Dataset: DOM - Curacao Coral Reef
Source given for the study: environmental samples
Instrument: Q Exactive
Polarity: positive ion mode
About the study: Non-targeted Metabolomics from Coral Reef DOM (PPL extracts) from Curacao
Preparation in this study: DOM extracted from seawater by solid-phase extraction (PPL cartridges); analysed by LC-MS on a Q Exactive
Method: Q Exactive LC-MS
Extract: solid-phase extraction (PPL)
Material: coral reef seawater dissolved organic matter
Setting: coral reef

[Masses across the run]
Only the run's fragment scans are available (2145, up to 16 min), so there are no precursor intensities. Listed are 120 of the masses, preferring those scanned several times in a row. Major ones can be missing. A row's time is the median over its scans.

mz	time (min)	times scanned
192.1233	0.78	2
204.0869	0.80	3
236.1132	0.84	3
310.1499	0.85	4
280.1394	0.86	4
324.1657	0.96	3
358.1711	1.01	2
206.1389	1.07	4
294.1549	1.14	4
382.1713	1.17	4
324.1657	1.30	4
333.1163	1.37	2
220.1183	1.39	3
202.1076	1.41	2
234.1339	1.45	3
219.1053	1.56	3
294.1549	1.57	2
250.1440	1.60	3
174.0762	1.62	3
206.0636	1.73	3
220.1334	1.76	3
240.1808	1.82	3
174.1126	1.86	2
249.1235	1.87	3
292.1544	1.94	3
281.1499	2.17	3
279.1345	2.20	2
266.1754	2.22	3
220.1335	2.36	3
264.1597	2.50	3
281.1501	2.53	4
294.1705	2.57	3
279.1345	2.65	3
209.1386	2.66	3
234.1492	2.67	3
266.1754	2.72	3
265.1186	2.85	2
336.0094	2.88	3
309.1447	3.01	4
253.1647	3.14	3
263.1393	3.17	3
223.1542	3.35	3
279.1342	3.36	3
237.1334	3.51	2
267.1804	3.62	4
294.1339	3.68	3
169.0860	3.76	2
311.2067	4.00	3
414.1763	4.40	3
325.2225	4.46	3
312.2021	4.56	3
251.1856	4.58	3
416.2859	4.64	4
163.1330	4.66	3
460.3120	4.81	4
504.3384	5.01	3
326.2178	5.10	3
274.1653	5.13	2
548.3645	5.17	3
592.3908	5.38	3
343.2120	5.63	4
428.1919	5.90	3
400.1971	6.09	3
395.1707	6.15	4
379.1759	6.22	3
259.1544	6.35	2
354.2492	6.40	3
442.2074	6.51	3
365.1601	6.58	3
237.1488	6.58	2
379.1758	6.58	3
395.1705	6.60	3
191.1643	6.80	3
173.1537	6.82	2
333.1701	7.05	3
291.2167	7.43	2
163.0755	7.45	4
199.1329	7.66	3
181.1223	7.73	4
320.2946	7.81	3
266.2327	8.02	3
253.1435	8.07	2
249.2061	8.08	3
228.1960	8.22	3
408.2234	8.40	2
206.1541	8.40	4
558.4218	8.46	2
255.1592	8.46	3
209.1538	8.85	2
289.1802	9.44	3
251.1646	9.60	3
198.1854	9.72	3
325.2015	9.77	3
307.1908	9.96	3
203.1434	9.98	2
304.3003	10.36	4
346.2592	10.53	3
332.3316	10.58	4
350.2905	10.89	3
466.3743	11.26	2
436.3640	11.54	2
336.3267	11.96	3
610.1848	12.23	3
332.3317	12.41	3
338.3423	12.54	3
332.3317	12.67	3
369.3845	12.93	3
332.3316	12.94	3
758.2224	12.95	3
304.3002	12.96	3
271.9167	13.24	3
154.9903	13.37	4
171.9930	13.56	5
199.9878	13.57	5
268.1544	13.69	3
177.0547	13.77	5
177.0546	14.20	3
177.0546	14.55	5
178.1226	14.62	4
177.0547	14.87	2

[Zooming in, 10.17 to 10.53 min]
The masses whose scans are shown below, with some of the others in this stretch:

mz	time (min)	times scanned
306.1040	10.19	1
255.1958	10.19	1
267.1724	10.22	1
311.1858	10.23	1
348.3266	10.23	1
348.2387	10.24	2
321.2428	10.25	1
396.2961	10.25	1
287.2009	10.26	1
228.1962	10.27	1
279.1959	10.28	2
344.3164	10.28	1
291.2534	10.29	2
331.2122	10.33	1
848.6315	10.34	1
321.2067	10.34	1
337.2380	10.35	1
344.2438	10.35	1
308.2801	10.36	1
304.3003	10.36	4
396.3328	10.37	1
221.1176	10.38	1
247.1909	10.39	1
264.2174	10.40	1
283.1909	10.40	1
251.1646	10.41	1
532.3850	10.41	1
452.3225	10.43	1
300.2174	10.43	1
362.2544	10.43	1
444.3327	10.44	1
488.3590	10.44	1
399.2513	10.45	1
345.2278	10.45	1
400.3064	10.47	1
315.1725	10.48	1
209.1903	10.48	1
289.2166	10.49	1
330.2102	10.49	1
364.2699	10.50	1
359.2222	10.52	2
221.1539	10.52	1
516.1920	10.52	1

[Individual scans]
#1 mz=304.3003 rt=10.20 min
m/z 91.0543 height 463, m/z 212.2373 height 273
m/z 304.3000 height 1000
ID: [M]+ of C21H38N: Benzododecinium, CCCCCCCCCCCC[N+](C)(C)Cc1ccccc1, or an isomer much like it. Class: Benzene and substituted derivatives.
Fragment ions:
- 304.3000 C21H38N+ precursor
- 212.2373 C14H30N+ (C7H8 lost)
- 91.0543 C7H7+

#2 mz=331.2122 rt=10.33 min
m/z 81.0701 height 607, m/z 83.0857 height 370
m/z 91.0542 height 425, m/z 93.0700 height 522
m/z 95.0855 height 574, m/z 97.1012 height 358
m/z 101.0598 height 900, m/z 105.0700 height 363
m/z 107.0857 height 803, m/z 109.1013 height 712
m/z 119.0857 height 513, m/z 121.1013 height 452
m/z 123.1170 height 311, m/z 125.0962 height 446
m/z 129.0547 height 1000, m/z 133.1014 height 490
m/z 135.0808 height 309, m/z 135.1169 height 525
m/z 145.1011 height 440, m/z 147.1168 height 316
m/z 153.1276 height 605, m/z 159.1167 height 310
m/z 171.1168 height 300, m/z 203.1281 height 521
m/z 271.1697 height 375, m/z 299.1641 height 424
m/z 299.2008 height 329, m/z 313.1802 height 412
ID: C17H31O6+; most likely C17H30O6 as [M+H]+. No structure assigned. Class: Fatty Acyls.
Fragment ions:
- 203.1281 C10H19O4+
- 171.1168 C13H15+
- 159.1167 C12H15+
- 153.1276 C10H17O+
- 147.1168 C11H15+
- 145.1011 C11H13+
- 135.1169 C10H15+
- 135.0808 C9H11O+
- 133.1014 C10H13+
- 129.0547 C6H9O3+
- 125.0962 C8H13O+
- 123.1170 C9H15+
- 121.1013 C9H13+
- 119.0857 C9H11+
- 109.1013 C8H13+
- 107.0857 C8H11+
- 105.0700 C8H9+
- 101.0598 C5H9O2+
- 97.1012 C7H13+
- 95.0855 C7H11+
- 93.0700 C7H9+
- 91.0542 C7H7+
- 83.0857 C6H11+
- 81.0701 C6H9+

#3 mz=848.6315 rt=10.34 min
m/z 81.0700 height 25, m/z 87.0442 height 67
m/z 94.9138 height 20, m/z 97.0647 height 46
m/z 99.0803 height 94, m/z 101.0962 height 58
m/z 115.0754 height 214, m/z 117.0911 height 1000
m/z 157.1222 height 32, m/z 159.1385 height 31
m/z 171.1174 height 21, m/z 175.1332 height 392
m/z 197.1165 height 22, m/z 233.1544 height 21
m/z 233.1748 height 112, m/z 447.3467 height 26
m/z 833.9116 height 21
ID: [M+NH4]+ of C42H86O15, probably CC(O)COC(C)COC(C)COC(C)COC(C)COC(C)COC(C)COC(C)COC(C)COC(C)COC(C)COC(C)COC(C)COC(C)CO. Class: Organooxygen compounds.
Candidates for C42H86O15 [M+NH4]+, with the chance of each:
- CC(O)COC(C)COC(C)COC(C)COC(C)COC(C)COC(C)COC(C)COC(C)COC(C)COC(C)COC(C)COC(C)COC(C)CO, p=0.78
- none of these, p=0.22
Fragment ions:
- 233.1748 C12H25O4+
- 175.1332 C9H19O3+
- 117.0911 C6H13O2+
- 115.0754 C6H11O2+
- 101.0962 C6H13O+
- 99.0803 C6H11O+
- 97.0647 C6H9O+
- 87.0442 C4H7O2+

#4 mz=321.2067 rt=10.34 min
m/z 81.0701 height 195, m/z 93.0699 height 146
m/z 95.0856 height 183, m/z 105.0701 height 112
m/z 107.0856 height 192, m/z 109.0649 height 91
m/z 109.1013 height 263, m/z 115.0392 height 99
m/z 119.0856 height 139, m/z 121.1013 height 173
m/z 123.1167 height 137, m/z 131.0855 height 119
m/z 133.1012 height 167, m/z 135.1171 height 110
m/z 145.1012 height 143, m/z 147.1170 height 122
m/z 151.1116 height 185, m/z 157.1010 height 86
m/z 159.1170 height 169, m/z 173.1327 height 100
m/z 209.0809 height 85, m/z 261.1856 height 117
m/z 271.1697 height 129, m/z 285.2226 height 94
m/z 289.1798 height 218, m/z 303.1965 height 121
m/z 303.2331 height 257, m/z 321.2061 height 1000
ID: The ion is C19H29O4+.
Fragment ions:
- 321.2061 C19H29O4+ precursor
- 303.1965 C19H27O3+ (H2O lost)
- 289.1798 C18H25O3+ (CH4O lost)
- 271.1697 C18H23O2+
- 261.1856 C17H25O2+ (C2H4O2 lost)
- 209.0809 C11H13O4+
- 173.1327 C13H17+
- 159.1170 C12H15+
- 157.1010 C12H13+
- 151.1116 C10H15O+
- 147.1170 C11H15+
- 145.1012 C11H13+
- 135.1171 C10H15+
- 133.1012 C10H13+
- 131.0855 C10H11+
- 123.1167 C9H15+
- 121.1013 C9H13+
- 119.0856 C9H11+
- 115.0392 C5H7O3+
- 109.1013 C8H13+
- 109.0649 C7H9O+
- 107.0856 C8H11+
- 105.0701 C8H9+
- 95.0856 C7H11+
- 93.0699 C7H9+
- 81.0701 C6H9+

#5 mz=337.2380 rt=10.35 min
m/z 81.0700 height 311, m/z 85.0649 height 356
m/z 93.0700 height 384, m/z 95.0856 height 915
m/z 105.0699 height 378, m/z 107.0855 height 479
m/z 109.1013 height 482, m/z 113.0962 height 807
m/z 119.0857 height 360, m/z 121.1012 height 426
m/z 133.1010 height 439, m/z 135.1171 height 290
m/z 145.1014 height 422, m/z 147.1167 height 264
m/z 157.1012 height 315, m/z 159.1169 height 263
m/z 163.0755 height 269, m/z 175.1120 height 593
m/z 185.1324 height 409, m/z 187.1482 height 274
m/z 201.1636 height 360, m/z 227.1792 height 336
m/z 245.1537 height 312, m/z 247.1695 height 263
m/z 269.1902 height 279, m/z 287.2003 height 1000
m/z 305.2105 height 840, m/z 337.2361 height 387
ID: The ion is C20H33O4+.
Fragment ions:
- 337.2361 C20H33O4+ precursor
- 305.2105 C19H29O3+ (CH4O lost)
- 287.2003 C19H27O2+
- 269.1902 C19H25O+
- 247.1695 C16H23O2+ (C4H10O2 lost)
- 227.1792 C17H23+
- 201.1636 C15H21+
- 187.1482 C14H19+
- 185.1324 C14H17+
- 175.1120 C12H15O+
- 163.0755 C10H11O2+
- 159.1169 C12H15+
- 157.1012 C12H13+
- 147.1167 C11H15+
- 145.1014 C11H13+
- 135.1171 C10H15+
- 133.1010 C10H13+
- 121.1012 C9H13+
- 119.0857 C9H11+
- 113.0962 C7H13O+
- 109.1013 C8H13+
- 107.0855 C8H11+
- 105.0699 C8H9+
- 95.0856 C7H11+
- 93.0700 C7H9+
- 85.0649 C5H9O+
- 81.0700 C6H9+

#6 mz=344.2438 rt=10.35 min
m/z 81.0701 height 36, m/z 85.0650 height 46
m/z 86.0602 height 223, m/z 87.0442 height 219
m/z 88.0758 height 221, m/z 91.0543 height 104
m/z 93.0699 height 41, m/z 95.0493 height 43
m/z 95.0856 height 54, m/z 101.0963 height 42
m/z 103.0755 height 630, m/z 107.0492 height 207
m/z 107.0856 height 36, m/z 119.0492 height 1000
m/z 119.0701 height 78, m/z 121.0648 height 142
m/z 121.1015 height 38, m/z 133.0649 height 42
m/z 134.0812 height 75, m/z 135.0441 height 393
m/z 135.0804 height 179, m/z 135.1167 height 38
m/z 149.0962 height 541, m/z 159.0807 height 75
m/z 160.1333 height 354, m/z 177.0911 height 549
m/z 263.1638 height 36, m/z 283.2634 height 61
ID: Best ion formula, uncertain: C18H34NO5+.
Fragment ions:
- 177.0911 C11H13O2+
- 160.1333 C8H18NO2+
- 159.0807 C11H11O+
- 149.0962 C10H13O+
- 135.0804 C9H11O+
- 135.0441 C8H7O2+
- 134.0812 C5H12NO3+
- 133.0649 C9H9O+
- 121.0648 C8H9O+
- 119.0701 C5H11O3+
- 119.0492 C8H7O+
- 107.0492 C7H7O+
- 103.0755 C5H11O2+
- 101.0963 C6H13O+
- 95.0856 C7H11+
- 95.0493 C6H7O+
- 93.0699 C7H9+
- 91.0543 C7H7+
- 88.0758 C4H10NO+
- 87.0442 C4H7O2+
- 86.0602 C4H8NO+
- 85.0650 C5H9O+

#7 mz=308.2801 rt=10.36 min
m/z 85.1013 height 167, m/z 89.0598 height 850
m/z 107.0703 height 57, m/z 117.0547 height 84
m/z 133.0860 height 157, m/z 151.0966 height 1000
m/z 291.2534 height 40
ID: Tentatively 2-[2-(2-decoxyethoxy)ethoxy]ethanol, CCCCCCCCCCOCCOCCOCCO or a related isomer (C16H34O4, [M+NH4]+). Class: Organooxygen compounds.
Fragment ions:
- 291.2534 C16H35O4+ (NH3 lost)
- 151.0966 C6H15O4+
- 117.0547 C5H9O3+
- 107.0703 C4H11O3+
- 85.1013 C6H13+

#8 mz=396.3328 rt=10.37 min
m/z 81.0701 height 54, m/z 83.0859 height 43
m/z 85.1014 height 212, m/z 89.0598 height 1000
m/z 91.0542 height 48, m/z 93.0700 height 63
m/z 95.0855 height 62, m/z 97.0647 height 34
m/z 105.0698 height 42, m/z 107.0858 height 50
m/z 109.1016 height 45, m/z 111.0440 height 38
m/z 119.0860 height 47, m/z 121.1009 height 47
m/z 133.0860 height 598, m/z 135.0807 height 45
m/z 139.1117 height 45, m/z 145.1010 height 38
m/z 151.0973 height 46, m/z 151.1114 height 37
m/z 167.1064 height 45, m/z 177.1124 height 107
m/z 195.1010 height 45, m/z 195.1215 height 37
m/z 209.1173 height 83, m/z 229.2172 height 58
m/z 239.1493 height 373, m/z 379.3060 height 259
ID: C20H46NO6+; most likely C20H42O6 as [M+NH4]+. No structure assigned. Class: Organooxygen compounds.
Candidates for C20H42O6 [M+NH4]+, with the chance of each:
- 2-[2-[2-[2-(2-decoxyethoxy)ethoxy]ethoxy]ethoxy]ethanol, CCCCCCCCCCOCCOCCOCCOCCOCCO, p=0.52
- CCCCC(C)CCCCOCCOCCOCCOCCOCCO, p=0.06
- CCCCCCC(C)CCOCCOCCOCCOCCOCCO, p=0.05
- CC(C)CCCCCCCOCCOCCOCCOCCOCCO, p=0.04
- CCCCCC(C)CCCOCCOCCOCCOCCOCCO, p=0.04
- none of these, p=0.29
Fragment ions:
- 379.3060 C20H43O6+ (NH3 lost)
- 239.1493 C10H23O6+
- 177.1124 C8H17O4+
- 167.1064 C10H15O2+
- 151.0973 C6H15O4+
- 139.1117 C9H15O+
- 135.0807 C9H11O+
- 133.0860 C6H13O3+
- 121.1009 C9H13+
- 119.0860 C9H11+
- 109.1016 C8H13+
- 107.0858 C8H11+
- 105.0698 C8H9+
- 95.0855 C7H11+
- 93.0700 C7H9+
- 91.0542 C7H7+
- 89.0598 C4H9O2+
- 85.1014 C6H13+
- 83.0859 C6H11+
- 81.0701 C6H9+

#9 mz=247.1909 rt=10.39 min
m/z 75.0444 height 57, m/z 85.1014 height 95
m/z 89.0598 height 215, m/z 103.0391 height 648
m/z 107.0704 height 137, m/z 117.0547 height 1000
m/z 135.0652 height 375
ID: C13H27O4+; most likely C13H26O4 as [M+H]+. No structure assigned.
Fragment ions:
- 135.0652 C5H11O4+
- 117.0547 C5H9O3+
- 107.0704 C4H11O3+
- 103.0391 C4H7O3+
- 89.0598 C4H9O2+
- 85.1014 C6H13+
- 75.0444 C3H7O2+

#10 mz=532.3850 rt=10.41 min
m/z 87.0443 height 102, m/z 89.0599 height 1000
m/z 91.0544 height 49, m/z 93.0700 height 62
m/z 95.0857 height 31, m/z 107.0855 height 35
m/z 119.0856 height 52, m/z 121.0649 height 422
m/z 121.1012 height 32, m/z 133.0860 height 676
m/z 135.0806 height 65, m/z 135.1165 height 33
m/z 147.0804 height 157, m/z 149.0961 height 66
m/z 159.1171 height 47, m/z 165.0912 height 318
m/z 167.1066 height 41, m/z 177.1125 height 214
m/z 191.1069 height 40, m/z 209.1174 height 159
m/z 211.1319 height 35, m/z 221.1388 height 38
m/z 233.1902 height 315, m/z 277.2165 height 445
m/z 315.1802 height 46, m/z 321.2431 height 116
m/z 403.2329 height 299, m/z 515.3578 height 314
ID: [M+NH4]+ of C28H50O8, probably CC(C)(C)CC(C)(C)c1ccc(OCCOCCOCCOCCOCCOCCOCCO)cc1. Class: Benzene and substituted derivatives.
Candidates for C28H50O8 [M+NH4]+, with the chance of each:
- CC(C)(C)CC(C)(C)c1ccc(OCCOCCOCCOCCOCCOCCOCCO)cc1, p=0.77
- none of these, p=0.23
Fragment ions:
- 515.3578 C28H51O8+ (NH3 lost)
- 403.2329 C20H35O8+ (*c1ccc(OCCOCCOCCOCCOCCOCCOCCO)cc1)
- 315.1802 C16H27O6+
- 277.2165 C18H29O2+ (*CCOCCOc1ccc(C(C)(C)CC(C)(C)C)cc1)
- 233.1902 C16H25O+ (*CCOc1ccc(C(C)(C)CC(C)(C)C)cc1)
- 209.1174 C12H17O3+
- 191.1069 C12H15O2+
- 167.1066 C10H15O2+
- 165.0912 C10H13O2+
- 159.1171 C12H15+
- 149.0961 C10H13O+
- 147.0804 C10H11O+
- 135.0806 C9H11O+
- 121.0649 C8H9O+
- 119.0856 C9H11+
- 93.0700 C7H9+
- 91.0544 C7H7+
- 87.0443 C4H7O2+

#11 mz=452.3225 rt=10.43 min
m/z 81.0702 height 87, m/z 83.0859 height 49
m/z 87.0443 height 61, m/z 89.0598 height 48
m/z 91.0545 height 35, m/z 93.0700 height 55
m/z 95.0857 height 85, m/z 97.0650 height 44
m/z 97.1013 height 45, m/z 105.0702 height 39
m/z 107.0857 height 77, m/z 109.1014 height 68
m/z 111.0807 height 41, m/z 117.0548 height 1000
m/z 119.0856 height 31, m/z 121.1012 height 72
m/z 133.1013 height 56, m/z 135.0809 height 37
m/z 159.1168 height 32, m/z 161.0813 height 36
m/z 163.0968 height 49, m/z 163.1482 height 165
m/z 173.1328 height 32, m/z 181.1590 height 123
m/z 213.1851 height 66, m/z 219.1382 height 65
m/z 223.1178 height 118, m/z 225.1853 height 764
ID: C22H46NO8+; most likely C22H42O8 as [M+NH4]+. No structure assigned.
Fragment ions:
- 225.1853 C14H25O2+
- 223.1178 C9H19O6+
- 219.1382 C14H19O2+
- 213.1851 C13H25O2+
- 181.1590 C12H21O+
- 163.1482 C12H19+
- 163.0968 C7H15O4+
- 133.1013 C10H13+
- 121.1012 C9H13+
- 117.0548 C5H9O3+
- 111.0807 C7H11O+
- 109.1014 C8H13+
- 107.0857 C8H11+
- 97.1013 C7H13+
- 97.0650 C6H9O+
- 95.0857 C7H11+
- 93.0700 C7H9+
- 89.0598 C4H9O2+
- 87.0443 C4H7O2+
- 83.0859 C6H11+
- 81.0702 C6H9+

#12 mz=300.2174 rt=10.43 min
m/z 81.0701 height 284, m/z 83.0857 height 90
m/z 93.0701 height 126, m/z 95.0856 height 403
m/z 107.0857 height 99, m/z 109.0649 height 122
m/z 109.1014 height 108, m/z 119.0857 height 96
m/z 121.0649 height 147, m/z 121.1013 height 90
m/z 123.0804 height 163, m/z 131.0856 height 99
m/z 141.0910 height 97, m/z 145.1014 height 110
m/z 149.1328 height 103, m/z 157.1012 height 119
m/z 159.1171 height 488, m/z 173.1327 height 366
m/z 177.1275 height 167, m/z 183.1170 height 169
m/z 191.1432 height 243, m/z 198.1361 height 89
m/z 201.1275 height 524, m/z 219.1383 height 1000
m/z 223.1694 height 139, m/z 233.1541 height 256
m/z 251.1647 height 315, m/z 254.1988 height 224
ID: C16H30NO4+; most likely C16H26O4 as [M+NH4]+. No structure assigned.
Fragment ions:
- 251.1647 C15H23O3+
- 233.1541 C15H21O2+
- 223.1694 C14H23O2+ (C2H7NO2 lost)
- 219.1383 C14H19O2+
- 201.1275 C14H17O+
- 191.1432 C13H19O+
- 183.1170 C14H15+
- 173.1327 C13H17+
- 159.1171 C12H15+
- 157.1012 C12H13+
- 149.1328 C11H17+
- 145.1014 C11H13+
- 141.0910 C8H13O2+
- 131.0856 C10H11+
- 123.0804 C8H11O+
- 121.1013 C9H13+
- 121.0649 C8H9O+
- 119.0857 C9H11+
- 109.1014 C8H13+
- 109.0649 C7H9O+
- 107.0857 C8H11+
- 95.0856 C7H11+
- 93.0701 C7H9+
- 83.0857 C6H11+
- 81.0701 C6H9+

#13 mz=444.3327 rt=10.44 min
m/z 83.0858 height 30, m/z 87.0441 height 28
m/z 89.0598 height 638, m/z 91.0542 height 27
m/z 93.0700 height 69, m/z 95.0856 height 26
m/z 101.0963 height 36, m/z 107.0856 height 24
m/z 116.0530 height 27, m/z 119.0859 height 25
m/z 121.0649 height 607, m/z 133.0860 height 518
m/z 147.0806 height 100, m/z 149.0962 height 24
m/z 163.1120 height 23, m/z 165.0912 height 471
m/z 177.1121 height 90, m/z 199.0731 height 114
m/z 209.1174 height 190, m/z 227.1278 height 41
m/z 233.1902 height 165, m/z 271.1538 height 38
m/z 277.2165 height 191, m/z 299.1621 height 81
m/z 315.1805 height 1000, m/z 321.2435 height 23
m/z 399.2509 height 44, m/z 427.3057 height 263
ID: [M+NH4]+ of C24H42O6, probably CC(C)(C)CC(C)(C)c1ccc(OCCOCCOCCOCCOCCO)cc1. Class: Benzene and substituted derivatives.
Candidates for C24H42O6 [M+NH4]+, with the chance of each:
- CC(C)(C)CC(C)(C)c1ccc(OCCOCCOCCOCCOCCO)cc1, p=0.76
- none of these, p=0.24
Fragment ions:
- 427.3057 C24H43O6+ (NH3 lost)
- 315.1805 C16H27O6+ (*c1ccc(OCCOCCOCCOCCOCCO)cc1)
- 233.1902 C16H25O+ (*CCOc1ccc(C(C)(C)CC(C)(C)C)cc1)
- 227.1278 C12H19O4+
- 209.1174 C12H17O3+
- 165.0912 C10H13O2+
- 147.0806 C10H11O+
- 121.0649 C8H9O+
- 93.0700 C7H9+

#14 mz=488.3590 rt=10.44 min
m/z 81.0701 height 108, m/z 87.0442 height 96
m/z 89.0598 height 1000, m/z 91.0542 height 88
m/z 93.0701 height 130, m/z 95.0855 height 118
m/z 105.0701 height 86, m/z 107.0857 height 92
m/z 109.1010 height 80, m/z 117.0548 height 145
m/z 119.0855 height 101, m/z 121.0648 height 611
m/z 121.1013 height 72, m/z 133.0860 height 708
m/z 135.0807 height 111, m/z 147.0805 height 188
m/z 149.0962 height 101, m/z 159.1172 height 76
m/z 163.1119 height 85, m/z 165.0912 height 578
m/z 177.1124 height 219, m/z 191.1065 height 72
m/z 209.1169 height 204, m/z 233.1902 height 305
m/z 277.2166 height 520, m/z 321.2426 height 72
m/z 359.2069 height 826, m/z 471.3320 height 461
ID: Tentatively CC(C)(C)CC(C)(C)c1ccc(OCCOCCOCCOCCOCCOCCO)cc1 (C26H46O7, [M+NH4]+). Class: Benzene and substituted derivatives.
Candidates for C26H46O7 [M+NH4]+, with the chance of each:
- CC(C)(C)CC(C)(C)c1ccc(OCCOCCOCCOCCOCCOCCO)cc1, p=0.52
- none of these, p=0.48
Fragment ions:
- 471.3320 C26H47O7+ (NH3 lost)
- 359.2069 C18H31O7+
- 233.1902 C16H25O+
- 209.1169 C12H17O3+
- 191.1065 C12H15O2+
- 165.0912 C10H13O2+
- 163.1119 C11H15O+
- 159.1172 C12H15+
- 149.0962 C10H13O+
- 147.0805 C10H11O+
- 135.0807 C9H11O+
- 121.1013 C9H13+
- 121.0648 C8H9O+
- 119.0855 C9H11+
- 117.0548 C5H9O3+
- 109.1010 C8H13+
- 107.0857 C8H11+
- 105.0701 C8H9+
- 95.0855 C7H11+
- 93.0701 C7H9+
- 91.0542 C7H7+
- 87.0442 C4H7O2+
- 81.0701 C6H9+

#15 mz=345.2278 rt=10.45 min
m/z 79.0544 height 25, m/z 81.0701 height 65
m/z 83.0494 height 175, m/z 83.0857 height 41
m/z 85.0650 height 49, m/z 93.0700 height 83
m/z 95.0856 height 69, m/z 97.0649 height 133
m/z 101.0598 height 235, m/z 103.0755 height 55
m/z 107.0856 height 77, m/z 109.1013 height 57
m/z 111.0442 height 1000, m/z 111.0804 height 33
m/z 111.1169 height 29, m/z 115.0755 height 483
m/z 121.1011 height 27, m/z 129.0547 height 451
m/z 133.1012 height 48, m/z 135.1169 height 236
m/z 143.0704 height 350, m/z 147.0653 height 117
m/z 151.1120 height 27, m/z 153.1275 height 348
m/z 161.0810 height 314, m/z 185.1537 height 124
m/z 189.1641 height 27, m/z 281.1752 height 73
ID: C18H33O6+; most likely C18H32O6 as [M+H]+. No structure assigned. Class: Fatty Acyls.
Fragment ions:
- 281.1752 C16H25O4+
- 185.1537 C11H21O2+
- 161.0810 C7H13O4+
- 153.1275 C10H17O+
- 147.0653 C6H11O4+
- 143.0704 C7H11O3+
- 135.1169 C10H15+
- 133.1012 C10H13+
- 129.0547 C6H9O3+
- 115.0755 C6H11O2+
- 111.0442 C6H7O2+
- 109.1013 C8H13+
- 107.0856 C8H11+
- 103.0755 C5H11O2+
- 101.0598 C5H9O2+
- 97.0649 C6H9O+
- 95.0856 C7H11+
- 93.0700 C7H9+
- 85.0650 C5H9O+
- 83.0857 C6H11+
- 83.0494 C5H7O+
- 81.0701 C6H9+

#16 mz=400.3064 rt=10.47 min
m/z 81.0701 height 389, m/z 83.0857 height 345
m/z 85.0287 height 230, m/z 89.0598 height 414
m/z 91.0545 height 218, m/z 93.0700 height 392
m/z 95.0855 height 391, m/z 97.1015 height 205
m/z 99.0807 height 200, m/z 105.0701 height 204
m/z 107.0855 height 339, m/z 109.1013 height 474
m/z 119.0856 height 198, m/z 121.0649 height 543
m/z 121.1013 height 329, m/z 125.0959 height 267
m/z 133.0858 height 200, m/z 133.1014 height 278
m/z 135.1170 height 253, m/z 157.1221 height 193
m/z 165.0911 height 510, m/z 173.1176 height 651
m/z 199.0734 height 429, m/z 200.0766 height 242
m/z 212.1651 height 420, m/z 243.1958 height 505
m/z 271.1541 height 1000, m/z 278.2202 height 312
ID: Best ion formula, uncertain: C22H42NO5+.
Fragment ions:
- 271.1541 C14H23O5+
- 243.1958 C14H27O3+
- 212.1651 C12H22NO2+
- 173.1176 C9H17O3+
- 165.0911 C10H13O2+
- 157.1221 C9H17O2+
- 135.1170 C10H15+
- 133.1014 C10H13+
- 125.0959 C8H13O+
- 121.1013 C9H13+
- 121.0649 C8H9O+
- 119.0856 C9H11+
- 109.1013 C8H13+
- 107.0855 C8H11+
- 105.0701 C8H9+
- 99.0807 C6H11O+
- 97.1015 C7H13+
- 95.0855 C7H11+
- 93.0700 C7H9+
- 91.0545 C7H7+
- 85.0287 C4H5O2+
- 83.0857 C6H11+
- 81.0701 C6H9+

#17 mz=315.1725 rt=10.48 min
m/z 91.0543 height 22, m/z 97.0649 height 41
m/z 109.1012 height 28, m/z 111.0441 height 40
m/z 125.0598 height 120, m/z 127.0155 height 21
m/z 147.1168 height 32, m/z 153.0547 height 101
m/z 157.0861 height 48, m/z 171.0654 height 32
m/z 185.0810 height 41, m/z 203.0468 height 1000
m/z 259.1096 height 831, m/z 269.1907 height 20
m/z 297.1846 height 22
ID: C16H28O4P+; most likely C16H27O4P as [M+H]+. No structure assigned. Class: Organic phosphoric acids and derivatives.
Candidates for C16H27O4P [M+H]+, with the chance of each:
- COP(=O)(OC)Oc1ccc(C(C)(C)C)cc1C(C)(C)C (in silico), p=0.19
- none of these, p=0.81
Fragment ions:
- 259.1096 C12H20O4P+ (C4H8 lost)
- 203.0468 C8H12O4P+
- 97.0649 C6H9O+

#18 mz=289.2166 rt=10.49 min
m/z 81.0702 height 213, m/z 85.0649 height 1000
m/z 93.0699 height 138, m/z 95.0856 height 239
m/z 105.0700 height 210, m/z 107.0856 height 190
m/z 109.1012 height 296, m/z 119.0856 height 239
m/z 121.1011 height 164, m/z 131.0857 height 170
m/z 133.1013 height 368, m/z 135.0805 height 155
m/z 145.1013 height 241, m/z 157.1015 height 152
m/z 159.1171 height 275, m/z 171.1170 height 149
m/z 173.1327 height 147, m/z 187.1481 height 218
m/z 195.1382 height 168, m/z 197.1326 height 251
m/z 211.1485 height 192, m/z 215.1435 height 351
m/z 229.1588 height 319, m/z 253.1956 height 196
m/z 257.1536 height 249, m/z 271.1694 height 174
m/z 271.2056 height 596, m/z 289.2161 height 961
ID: The ion is C19H29O2+.
Fragment ions:
- 289.2161 C19H29O2+ precursor
- 271.2056 C19H27O+ (H2O lost)
- 253.1956 C19H25+ (2 H2O lost)
- 229.1588 C16H21O+ (C3H8O lost)
- 215.1435 C15H19O+ (C4H10O lost)
- 211.1485 C16H19+
- 195.1382 C12H19O2+ (C7H10 lost)
- 187.1481 C14H19+
- 173.1327 C13H17+
- 171.1170 C13H15+
- 159.1171 C12H15+
- 157.1015 C12H13+
- 145.1013 C11H13+
- 135.0805 C9H11O+
- 133.1013 C10H13+
- 131.0857 C10H11+
- 121.1011 C9H13+
- 119.0856 C9H11+
- 109.1012 C8H13+
- 107.0856 C8H11+
- 105.0700 C8H9+
- 95.0856 C7H11+
- 93.0699 C7H9+
- 85.0649 C5H9O+
- 81.0702 C6H9+

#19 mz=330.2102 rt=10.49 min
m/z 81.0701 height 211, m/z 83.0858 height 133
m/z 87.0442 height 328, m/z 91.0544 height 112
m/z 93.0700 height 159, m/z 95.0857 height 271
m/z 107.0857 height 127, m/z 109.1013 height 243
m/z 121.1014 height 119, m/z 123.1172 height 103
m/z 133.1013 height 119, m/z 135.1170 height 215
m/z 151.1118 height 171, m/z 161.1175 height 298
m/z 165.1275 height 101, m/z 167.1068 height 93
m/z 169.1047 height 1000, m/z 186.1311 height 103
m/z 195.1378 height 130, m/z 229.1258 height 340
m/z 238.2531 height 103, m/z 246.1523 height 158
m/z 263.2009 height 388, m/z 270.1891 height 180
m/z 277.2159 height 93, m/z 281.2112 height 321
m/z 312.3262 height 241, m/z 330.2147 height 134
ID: C17H32NO3S+; most likely C17H31NO3S as [M+H]+. No structure assigned.
Fragment ions:
- 281.2112 C17H29O3+ (H3NS lost)
- 270.1891 C15H28NOS+ (C2H4O2 lost)
- 263.2009 C17H27O2+
- 246.1523 C12H24NO2S+ (C5H8O lost)
- 238.2531 C16H32N+ (CO3S lost)
- 229.1258 C12H21O2S+
- 195.1378 C12H19O2+
- 186.1311 C10H20NS+
- 169.1047 C10H17S+
- 167.1068 C10H15O2+
- 165.1275 C11H17O+
- 161.1175 C8H17O3+
- 151.1118 C10H15O+
- 135.1170 C10H15+
- 133.1013 C10H13+
- 123.1172 C9H15+
- 121.1014 C9H13+
- 109.1013 C8H13+
- 107.0857 C8H11+
- 95.0857 C7H11+
- 93.0700 C7H9+
- 91.0544 C7H7+
- 87.0442 C4H7O2+
- 83.0858 C6H11+
- 81.0701 C6H9+

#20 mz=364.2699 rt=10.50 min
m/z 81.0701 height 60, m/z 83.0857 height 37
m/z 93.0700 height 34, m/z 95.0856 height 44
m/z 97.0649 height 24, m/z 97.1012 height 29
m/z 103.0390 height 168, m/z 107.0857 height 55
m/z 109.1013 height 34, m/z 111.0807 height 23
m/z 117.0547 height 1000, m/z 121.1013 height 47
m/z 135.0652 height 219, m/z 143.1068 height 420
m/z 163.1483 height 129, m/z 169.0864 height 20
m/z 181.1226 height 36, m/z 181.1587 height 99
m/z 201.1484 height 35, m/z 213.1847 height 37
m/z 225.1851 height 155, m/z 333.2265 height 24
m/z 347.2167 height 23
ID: C18H38NO6+; most likely C18H34O6 as [M+NH4]+. No structure assigned.
Fragment ions:
- 181.1587 C12H21O+
- 163.1483 C12H19+
- 143.1068 C8H15O2+
- 135.0652 C5H11O4+
- 121.1013 C9H13+
- 117.0547 C5H9O3+
- 107.0857 C8H11+
- 103.0390 C4H7O3+
- 95.0856 C7H11+
- 81.0701 C6H9+

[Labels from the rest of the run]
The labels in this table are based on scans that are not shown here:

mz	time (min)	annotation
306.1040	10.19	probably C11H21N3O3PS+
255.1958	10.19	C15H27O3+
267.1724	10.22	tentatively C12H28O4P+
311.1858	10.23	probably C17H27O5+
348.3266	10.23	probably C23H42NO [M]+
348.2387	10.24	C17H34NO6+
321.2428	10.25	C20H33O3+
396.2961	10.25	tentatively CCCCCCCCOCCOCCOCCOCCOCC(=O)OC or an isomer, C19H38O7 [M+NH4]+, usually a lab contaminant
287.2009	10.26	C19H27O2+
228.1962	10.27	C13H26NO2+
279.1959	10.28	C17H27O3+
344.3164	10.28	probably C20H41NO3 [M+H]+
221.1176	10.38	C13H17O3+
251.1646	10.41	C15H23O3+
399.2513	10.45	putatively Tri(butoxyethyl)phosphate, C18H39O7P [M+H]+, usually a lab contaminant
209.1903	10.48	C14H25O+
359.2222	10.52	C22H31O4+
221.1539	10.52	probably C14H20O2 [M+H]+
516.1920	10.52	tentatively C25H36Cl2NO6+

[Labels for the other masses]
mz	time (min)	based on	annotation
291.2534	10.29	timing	probably [M+H]+ of the molecule that gives 308.2801 (tentatively 2-[2-(2-decoxyethoxy)ethoxy]ethanol or an isomer), usually a lab contaminant
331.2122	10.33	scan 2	probably C17H30O6 [M+H]+
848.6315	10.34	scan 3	likely CC(O)COC(C)COC(C)COC(C)COC(C)COC(C)COC(C)COC(C)COC(C)COC(C)COC(C)COC(C)COC(C)COC(C)CO, C42H86O15 [M+NH4]+, usually a lab contaminant
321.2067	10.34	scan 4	C19H29O4+
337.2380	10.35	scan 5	C20H33O4+
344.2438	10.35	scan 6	tentatively C18H34NO5+
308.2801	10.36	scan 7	tentatively 2-[2-(2-decoxyethoxy)ethoxy]ethanol or an isomer, C16H34O4 [M+NH4]+, usually a lab contaminant
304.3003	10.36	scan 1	Benzododecinium or an isomer, C21H38N [M]+, usually a lab contaminant
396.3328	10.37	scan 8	probably C20H42O6 [M+NH4]+
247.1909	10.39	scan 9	probably C13H26O4 [M+H]+
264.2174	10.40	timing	probably [M+NH4]+ of the molecule that gives 247.1909 (C13H26O4)
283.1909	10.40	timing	probably [M+H]+ of the molecule that gives 300.2174 (C16H26O4)
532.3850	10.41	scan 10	likely CC(C)(C)CC(C)(C)c1ccc(OCCOCCOCCOCCOCCOCCOCCO)cc1, C28H50O8 [M+NH4]+, usually a lab contaminant
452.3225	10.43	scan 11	probably C22H42O8 [M+NH4]+
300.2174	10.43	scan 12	probably C16H26O4 [M+NH4]+
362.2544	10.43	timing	probably [M+NH4]+ of the molecule that gives 345.2278 (C18H32O6)
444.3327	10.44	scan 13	likely CC(C)(C)CC(C)(C)c1ccc(OCCOCCOCCOCCOCCO)cc1, C24H42O6 [M+NH4]+, usually a lab contaminant
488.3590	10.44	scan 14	tentatively CC(C)(C)CC(C)(C)c1ccc(OCCOCCOCCOCCOCCOCCO)cc1, C26H46O7 [M+NH4]+, usually a lab contaminant
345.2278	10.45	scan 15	probably C18H32O6 [M+H]+
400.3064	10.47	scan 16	tentatively C22H42NO5+
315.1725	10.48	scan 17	probably C16H27O4P [M+H]+
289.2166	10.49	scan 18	C19H29O2+
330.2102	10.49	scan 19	probably C17H31NO3S [M+H]+
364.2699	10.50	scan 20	probably C18H34O6 [M+NH4]+

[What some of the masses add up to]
- At 10.36 min, 2 masses probably come from one molecule, tentatively 2-[2-(2-decoxyethoxy)ethoxy]ethanol or an isomer (C16H34O4), usually a lab contaminant: 308.2801 [M+NH4]+ and 291.2534 [M+H]+.
- At 10.39 min, 2 masses probably come from one molecule, C13H26O4: 247.1909 [M+H]+ and 264.2174 [M+NH4]+.
- At 10.43 min, 2 masses probably come from one molecule, C16H26O4: 300.2174 [M+NH4]+ and 283.1909 [M+H]+.
- At 10.45 min, 2 masses probably come from one molecule, C18H32O6: 345.2278 [M+H]+ and 362.2544 [M+NH4]+.